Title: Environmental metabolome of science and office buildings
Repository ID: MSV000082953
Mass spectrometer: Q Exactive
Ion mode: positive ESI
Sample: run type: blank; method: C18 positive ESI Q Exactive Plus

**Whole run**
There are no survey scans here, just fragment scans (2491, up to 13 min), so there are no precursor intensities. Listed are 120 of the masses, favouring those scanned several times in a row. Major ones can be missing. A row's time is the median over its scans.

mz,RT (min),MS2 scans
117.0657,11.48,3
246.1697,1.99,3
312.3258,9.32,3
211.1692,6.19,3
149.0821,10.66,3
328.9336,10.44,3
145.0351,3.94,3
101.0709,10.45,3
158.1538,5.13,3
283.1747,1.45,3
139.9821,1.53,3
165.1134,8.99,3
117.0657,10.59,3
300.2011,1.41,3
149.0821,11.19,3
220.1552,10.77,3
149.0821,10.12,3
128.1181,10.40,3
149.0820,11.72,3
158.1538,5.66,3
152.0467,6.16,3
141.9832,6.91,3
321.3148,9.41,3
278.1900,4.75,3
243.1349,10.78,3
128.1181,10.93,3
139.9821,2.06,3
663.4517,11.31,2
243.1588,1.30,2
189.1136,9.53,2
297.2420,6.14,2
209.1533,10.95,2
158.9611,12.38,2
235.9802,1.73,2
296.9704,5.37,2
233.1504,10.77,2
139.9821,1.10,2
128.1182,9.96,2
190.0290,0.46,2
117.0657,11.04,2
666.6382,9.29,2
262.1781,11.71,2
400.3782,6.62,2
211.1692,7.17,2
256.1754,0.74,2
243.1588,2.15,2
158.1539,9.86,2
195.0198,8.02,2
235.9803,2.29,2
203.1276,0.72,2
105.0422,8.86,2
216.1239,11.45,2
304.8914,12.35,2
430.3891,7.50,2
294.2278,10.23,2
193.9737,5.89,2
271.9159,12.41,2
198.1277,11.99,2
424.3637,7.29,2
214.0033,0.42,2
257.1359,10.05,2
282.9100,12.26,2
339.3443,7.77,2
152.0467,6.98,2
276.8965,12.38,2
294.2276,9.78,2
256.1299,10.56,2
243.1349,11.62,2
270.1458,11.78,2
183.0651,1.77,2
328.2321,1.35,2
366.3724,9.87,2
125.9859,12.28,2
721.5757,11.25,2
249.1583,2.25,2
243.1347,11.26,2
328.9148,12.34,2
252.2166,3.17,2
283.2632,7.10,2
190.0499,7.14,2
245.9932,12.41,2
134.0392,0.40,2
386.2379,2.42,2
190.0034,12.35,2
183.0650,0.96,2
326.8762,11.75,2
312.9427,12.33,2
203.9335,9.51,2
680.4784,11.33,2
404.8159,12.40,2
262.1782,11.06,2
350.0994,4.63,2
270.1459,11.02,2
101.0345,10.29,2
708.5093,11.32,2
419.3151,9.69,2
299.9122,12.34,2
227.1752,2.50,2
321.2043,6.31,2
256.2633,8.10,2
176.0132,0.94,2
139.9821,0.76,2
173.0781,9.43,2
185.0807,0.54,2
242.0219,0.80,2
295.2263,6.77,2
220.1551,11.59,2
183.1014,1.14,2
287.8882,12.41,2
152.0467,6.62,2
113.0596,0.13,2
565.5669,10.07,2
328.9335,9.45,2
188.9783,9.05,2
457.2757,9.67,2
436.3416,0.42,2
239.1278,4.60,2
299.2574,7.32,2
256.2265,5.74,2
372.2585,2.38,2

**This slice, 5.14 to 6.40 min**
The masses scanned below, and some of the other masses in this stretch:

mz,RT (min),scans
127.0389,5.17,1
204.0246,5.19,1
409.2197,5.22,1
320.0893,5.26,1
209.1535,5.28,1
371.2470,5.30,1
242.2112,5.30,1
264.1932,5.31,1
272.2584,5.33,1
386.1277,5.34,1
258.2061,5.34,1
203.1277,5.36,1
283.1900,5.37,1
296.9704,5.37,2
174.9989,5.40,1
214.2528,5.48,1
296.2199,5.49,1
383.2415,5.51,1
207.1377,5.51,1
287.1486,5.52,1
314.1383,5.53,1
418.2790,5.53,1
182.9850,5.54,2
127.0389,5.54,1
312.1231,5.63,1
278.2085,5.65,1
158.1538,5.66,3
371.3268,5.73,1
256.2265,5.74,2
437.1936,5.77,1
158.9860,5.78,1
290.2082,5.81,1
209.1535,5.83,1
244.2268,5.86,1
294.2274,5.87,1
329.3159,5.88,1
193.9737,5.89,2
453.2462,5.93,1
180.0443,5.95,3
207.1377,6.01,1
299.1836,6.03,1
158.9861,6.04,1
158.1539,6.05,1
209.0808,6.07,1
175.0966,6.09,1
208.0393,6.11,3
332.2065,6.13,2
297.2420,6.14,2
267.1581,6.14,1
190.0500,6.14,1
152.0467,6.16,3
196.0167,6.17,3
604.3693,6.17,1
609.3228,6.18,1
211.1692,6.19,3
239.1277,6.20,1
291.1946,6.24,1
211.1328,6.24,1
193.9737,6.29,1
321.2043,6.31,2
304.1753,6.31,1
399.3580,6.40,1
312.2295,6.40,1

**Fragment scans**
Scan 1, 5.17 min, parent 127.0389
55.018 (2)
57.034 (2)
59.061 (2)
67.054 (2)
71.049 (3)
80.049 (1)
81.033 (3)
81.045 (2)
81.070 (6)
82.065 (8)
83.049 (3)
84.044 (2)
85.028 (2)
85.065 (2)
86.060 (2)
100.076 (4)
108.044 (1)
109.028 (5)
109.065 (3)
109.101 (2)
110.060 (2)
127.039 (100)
Composition C6H7O3+; not identified further.

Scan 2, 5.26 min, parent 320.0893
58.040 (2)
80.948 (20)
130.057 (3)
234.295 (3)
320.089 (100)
Tentative composition C17H15NNaO4+. Another ion of the same compound would help confirm this.

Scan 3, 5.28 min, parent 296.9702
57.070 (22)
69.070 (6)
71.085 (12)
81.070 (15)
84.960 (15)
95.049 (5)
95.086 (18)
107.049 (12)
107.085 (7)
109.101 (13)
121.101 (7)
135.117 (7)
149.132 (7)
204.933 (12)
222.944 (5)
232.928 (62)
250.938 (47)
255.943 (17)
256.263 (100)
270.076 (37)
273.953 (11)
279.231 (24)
Likely inorganic or metal-containing ion. This scan alone may not settle the call.

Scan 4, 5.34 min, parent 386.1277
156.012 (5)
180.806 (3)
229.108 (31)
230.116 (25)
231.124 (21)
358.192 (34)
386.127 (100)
C18H20N5O3S+; most likely C18H19N5O3S as [M+H]+. No structure assigned.
Structure candidates for C18H19N5O3S [M+H]+, most likely first: Nc1ccc(S(=O)(=O)Nc2nc3ccccc3nc2N2CCOCC2)cc1 0.30; none of these 0.70
Assigned peaks: m/z 156.012 C6H6NO2S+; m/z 229.108 C12H13N4O+; m/z 230.116 C12H14N4O+•; m/z 231.124 C12H15N4O+; m/z 386.127 C18H20N5O3S+ precursor

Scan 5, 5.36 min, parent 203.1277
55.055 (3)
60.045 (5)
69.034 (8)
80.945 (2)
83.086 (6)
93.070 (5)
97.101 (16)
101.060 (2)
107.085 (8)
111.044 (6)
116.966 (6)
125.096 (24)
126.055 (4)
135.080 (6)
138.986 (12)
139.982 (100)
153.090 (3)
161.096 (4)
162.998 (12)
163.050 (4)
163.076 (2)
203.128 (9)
Tentative composition C10H19O4+. This scan alone may not settle the call. Much of the strong signal is not assigned to this ion.

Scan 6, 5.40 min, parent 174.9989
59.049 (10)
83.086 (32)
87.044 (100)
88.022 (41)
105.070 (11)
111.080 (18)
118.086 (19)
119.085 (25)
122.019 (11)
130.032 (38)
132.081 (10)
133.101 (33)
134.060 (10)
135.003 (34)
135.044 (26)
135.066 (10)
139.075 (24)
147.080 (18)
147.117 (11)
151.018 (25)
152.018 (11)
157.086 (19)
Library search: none. No confident formula.

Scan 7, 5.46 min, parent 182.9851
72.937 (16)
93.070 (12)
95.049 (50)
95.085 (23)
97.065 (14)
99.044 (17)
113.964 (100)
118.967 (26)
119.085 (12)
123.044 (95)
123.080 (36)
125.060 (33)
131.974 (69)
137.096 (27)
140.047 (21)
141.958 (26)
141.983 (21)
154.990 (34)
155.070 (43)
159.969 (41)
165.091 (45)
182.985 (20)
Probably not a sample metabolite as such: iron adduct ion, FeC5H7N2O2+. This scan alone may not settle the call.

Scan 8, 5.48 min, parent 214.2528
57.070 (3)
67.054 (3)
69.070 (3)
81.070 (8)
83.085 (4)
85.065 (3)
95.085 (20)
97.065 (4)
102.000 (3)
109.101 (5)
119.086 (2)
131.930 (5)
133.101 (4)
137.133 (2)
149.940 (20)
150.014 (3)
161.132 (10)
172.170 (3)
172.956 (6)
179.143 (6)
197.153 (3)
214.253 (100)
Tentative composition C14H32N+.

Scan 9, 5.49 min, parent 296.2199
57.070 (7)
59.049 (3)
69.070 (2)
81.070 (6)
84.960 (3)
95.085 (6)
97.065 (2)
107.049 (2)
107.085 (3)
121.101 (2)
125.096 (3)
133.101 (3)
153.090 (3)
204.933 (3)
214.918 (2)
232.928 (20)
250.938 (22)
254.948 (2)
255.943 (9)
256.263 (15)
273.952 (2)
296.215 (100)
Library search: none. No confident formula. Fragments with one fitting formula: 125.096 C8H13O+, 107.085 C8H11+, 107.049 C7H7O+, 97.065 C6H9O+, 95.085 C7H11+, 81.070 C6H9+, 69.070 C5H9+, 59.049 C3H7O+, 57.070 C4H9+.

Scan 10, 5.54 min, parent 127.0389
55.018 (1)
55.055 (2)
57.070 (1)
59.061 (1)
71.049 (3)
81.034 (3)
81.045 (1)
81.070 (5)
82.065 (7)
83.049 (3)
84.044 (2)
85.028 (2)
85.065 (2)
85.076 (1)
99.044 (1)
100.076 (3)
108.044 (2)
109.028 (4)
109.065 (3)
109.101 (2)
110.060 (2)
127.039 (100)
Composition C6H7O3+; not identified further.

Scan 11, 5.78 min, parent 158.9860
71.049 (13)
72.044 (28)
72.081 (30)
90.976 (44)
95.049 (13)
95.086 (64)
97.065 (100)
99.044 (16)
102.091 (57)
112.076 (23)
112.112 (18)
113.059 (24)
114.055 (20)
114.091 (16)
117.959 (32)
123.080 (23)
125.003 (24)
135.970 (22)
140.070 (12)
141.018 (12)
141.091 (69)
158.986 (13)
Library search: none. No confident formula.

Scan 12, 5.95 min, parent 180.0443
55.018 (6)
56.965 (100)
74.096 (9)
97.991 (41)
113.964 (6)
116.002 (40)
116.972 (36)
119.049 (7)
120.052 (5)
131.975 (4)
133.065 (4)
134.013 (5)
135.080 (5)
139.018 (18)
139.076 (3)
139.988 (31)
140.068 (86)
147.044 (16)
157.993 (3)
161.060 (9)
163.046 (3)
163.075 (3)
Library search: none. No confident formula. Fragments with one fitting formula: 55.018 C3H3O+.

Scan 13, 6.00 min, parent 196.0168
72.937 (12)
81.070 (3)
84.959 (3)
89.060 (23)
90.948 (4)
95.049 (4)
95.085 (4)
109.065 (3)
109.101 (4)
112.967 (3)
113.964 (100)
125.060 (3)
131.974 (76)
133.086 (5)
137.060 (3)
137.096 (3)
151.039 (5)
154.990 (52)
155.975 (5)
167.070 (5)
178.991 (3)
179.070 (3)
Probably not a sample metabolite as such: iron adduct ion, FeC6H10N3O+.

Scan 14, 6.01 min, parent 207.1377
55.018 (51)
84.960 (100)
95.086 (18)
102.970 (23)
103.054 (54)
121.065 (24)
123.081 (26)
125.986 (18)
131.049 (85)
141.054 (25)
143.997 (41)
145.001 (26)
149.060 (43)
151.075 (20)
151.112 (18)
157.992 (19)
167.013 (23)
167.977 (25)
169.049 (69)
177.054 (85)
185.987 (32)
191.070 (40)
Tentative composition C13H19O2+. Possibly formed in the source. Much of the strong signal is not assigned to this ion.

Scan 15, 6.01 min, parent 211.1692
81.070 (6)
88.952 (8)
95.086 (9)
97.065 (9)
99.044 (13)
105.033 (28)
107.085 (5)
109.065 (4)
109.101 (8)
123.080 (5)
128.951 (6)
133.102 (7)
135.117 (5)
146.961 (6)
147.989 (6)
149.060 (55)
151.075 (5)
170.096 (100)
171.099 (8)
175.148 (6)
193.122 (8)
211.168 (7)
C13H23O2+; most likely C13H22O2 as [M+H]+. No structure assigned. Much of the strong signal is not assigned to this ion.

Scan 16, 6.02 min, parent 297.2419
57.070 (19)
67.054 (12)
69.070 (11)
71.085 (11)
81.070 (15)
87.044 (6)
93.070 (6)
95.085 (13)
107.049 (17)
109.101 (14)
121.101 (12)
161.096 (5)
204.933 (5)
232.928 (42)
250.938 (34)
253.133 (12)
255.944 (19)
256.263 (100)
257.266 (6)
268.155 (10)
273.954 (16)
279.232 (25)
Composition C18H33O3+; not identified further. Much of the strong signal is not assigned to this ion.

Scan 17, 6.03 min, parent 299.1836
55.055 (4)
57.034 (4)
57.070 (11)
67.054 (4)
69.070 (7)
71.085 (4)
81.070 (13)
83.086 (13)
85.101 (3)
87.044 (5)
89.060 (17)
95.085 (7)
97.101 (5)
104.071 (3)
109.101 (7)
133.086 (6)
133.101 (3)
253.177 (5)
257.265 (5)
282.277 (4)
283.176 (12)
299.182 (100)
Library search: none. No confident formula. Neutral losses: CH2O2 to 253.177. Fragments with one fitting formula: 133.101 C10H13+, 133.086 C6H13O3+, 109.101 C8H13+, 104.071 C4H10NO2+, 97.101 C7H13+, 95.085 C7H11+, 89.060 C4H9O2+, 87.044 C4H7O2+, 85.101 C6H13+, 83.086 C6H11+, 81.070 C6H9+, 71.085 C5H11+, 69.070 C5H9+, 67.054 C5H7+, 57.070 C4H9+, 57.034 C3H5O+, 55.055 C4H7+. Possible markers: 133.086 (polyethylene glycol unit), 89.060 (polyethylene glycol unit).

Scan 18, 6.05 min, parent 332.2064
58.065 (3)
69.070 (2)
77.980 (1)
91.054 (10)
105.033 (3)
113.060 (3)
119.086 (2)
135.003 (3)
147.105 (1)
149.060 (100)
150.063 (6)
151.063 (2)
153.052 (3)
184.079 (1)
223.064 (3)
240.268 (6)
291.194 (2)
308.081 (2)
Tentative composition C16H30NO6+. This spectrum alone may not be enough to confirm it.
Assigned peaks: m/z 91.054 C7H7+; m/z 149.060 C9H9O2+

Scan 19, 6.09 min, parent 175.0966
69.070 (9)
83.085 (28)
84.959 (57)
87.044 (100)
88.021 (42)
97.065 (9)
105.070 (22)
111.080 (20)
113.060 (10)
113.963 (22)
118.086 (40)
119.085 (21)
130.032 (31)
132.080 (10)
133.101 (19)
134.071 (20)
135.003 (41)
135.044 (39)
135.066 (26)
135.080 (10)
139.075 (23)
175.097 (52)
C8H15O4+; most likely C8H14O4 as [M+H]+. No structure assigned.

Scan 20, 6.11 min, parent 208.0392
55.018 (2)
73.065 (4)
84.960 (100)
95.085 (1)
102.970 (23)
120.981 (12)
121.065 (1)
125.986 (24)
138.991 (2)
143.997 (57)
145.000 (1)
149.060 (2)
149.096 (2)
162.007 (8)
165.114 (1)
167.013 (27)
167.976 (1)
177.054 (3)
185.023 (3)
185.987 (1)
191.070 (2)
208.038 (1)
Probably not a sample metabolite as such: calcium adduct ion, CaC7H10N3O2+.

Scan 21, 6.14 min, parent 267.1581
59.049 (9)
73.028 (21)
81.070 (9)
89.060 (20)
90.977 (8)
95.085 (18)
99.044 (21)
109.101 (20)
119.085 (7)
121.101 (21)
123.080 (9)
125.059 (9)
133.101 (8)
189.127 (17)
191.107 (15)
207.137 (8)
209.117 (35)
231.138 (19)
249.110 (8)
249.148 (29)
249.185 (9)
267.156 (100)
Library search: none. Ranked ion formulas (unconfirmed): C15H23O4+ 0.88. Under C15H23O4+: peaks explained: 249.148 C15H21O3+, 231.138 C15H19O2+, 209.117 C12H17O3+, 207.137 C13H19O2+, 191.107 C12H15O2+, 189.127 C13H17O+, 133.101 C10H13+, 125.059 C7H9O2+, 123.080 C8H11O+, 121.101 C9H13+, 119.085 C9H11+, 109.101 C8H13+, 99.044 C5H7O2+, 95.085 C7H11+, 81.070 C6H9+, 73.028 C3H5O2+, 59.049 C3H7O+. Neutral losses: H2O to 249.148, C2H4O2 to 207.137, C6H10O4 to 121.101.

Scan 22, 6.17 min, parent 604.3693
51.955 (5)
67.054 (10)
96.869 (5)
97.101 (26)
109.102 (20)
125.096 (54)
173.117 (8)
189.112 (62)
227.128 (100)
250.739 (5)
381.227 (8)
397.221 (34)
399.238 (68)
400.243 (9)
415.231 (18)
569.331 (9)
Tentative composition C30H54NO11+.
Assigned peaks: m/z 67.054 C5H7+; m/z 97.101 C7H13+; m/z 109.102 C8H13+; m/z 125.096 C8H13O+; m/z 173.117 C9H17O3+; m/z 189.112 C9H17O4+; m/z 227.128 C12H19O4+; m/z 381.227 C21H33O6+; m/z 397.221 C21H33O7+; m/z 399.238 C21H35O7+; m/z 415.231 C21H35O8+; m/z 569.331 C30H49O10+

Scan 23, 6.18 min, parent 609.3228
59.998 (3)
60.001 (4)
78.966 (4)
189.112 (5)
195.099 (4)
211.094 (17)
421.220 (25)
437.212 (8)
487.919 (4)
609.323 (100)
Tentative composition C30H50NaO11+.
Assigned peaks: m/z 189.112 C9H17O4+; m/z 195.099 C9H16NaO3+; m/z 211.094 C9H16NaO4+; m/z 421.220 C21H34NaO7+; m/z 609.323 C30H50NaO11+ precursor

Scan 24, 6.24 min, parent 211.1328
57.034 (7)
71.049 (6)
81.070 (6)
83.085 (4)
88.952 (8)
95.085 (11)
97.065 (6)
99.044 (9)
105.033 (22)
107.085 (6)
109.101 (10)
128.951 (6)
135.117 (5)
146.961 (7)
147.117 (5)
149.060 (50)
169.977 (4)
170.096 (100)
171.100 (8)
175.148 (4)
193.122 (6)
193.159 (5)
Composition C12H19O3+; not identified further. This scan alone may not settle the call. Much of the strong signal is not assigned to this ion.

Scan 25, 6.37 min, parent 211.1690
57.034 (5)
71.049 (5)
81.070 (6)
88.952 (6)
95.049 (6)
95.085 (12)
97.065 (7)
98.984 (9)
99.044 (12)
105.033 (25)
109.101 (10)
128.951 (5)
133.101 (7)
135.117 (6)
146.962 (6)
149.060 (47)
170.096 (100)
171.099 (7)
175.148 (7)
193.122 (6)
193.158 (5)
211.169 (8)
C13H23O2+; most likely C13H22O2 as [M+H]+. No structure assigned. Much of the strong signal is not assigned to this ion.

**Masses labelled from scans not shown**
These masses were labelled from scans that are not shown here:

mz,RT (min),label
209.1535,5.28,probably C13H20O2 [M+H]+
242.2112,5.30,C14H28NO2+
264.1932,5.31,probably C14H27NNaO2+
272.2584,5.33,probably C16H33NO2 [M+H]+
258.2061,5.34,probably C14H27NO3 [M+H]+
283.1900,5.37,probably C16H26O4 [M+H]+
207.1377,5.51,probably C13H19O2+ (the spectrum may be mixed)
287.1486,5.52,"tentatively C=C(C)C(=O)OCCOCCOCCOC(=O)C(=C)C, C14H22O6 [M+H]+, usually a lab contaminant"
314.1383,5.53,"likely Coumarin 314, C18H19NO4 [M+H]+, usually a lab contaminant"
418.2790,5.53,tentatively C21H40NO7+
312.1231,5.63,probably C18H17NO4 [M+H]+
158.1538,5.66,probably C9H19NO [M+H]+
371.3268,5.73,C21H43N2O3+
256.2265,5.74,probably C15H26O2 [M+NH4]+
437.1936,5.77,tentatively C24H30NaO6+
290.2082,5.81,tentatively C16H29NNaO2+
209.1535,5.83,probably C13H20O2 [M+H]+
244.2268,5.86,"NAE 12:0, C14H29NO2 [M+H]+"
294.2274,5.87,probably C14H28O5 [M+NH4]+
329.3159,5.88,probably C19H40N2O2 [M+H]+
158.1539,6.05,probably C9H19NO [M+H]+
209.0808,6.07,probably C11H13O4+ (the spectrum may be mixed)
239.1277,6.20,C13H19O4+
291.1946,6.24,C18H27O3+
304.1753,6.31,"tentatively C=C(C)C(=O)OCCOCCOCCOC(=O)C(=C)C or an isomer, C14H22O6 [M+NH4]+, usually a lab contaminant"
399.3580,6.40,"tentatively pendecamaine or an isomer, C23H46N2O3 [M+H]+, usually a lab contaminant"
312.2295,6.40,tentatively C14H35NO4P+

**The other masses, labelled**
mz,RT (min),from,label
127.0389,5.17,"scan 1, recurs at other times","probably C6H7O3+ (perhaps background, or a peak's tail)"
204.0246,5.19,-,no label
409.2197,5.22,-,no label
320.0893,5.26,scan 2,tentatively C17H15NNaO4+
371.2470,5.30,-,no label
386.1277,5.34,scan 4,probably C18H19N5O3S [M+H]+
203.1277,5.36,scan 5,tentatively C10H19O4+ (the spectrum may be mixed)
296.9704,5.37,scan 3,probably an inorganic or metal-containing ion
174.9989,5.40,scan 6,no label
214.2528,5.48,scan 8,tentatively C14H32N+
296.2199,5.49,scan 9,no label
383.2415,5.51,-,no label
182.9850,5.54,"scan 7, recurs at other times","probably an iron adduct ion (perhaps background, or a peak's tail)"
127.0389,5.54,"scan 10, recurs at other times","probably C6H7O3+ (perhaps background, or a peak's tail)"
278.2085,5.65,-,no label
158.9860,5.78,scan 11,no label
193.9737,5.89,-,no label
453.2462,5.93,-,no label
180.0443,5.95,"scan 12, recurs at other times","no label (perhaps background, or a peak's tail)"
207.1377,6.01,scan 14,tentatively C13H19O2+ (the spectrum may be mixed)
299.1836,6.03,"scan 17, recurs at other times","no label (perhaps background, or a peak's tail)"
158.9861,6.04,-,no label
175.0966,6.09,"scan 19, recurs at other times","probably C8H14O4 [M+H]+ (perhaps background, or a peak's tail)"
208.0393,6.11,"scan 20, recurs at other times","probably a calcium adduct ion (perhaps background, or a peak's tail)"
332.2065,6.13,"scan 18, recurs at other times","tentatively C16H30NO6+ (perhaps background, or a peak's tail)"
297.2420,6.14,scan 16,probably C18H33O3+ (the spectrum may be mixed)
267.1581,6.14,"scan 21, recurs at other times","no label (perhaps background, or a peak's tail)"
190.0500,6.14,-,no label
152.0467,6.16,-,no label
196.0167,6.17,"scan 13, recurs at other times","probably an iron adduct ion (perhaps background, or a peak's tail)"
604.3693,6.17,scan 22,tentatively C30H54NO11+
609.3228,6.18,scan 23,tentatively C30H50NaO11+
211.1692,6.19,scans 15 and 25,probably C13H22O2 [M+H]+ (the spectrum may be mixed)
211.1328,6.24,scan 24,probably C12H19O3+ (the spectrum may be mixed)
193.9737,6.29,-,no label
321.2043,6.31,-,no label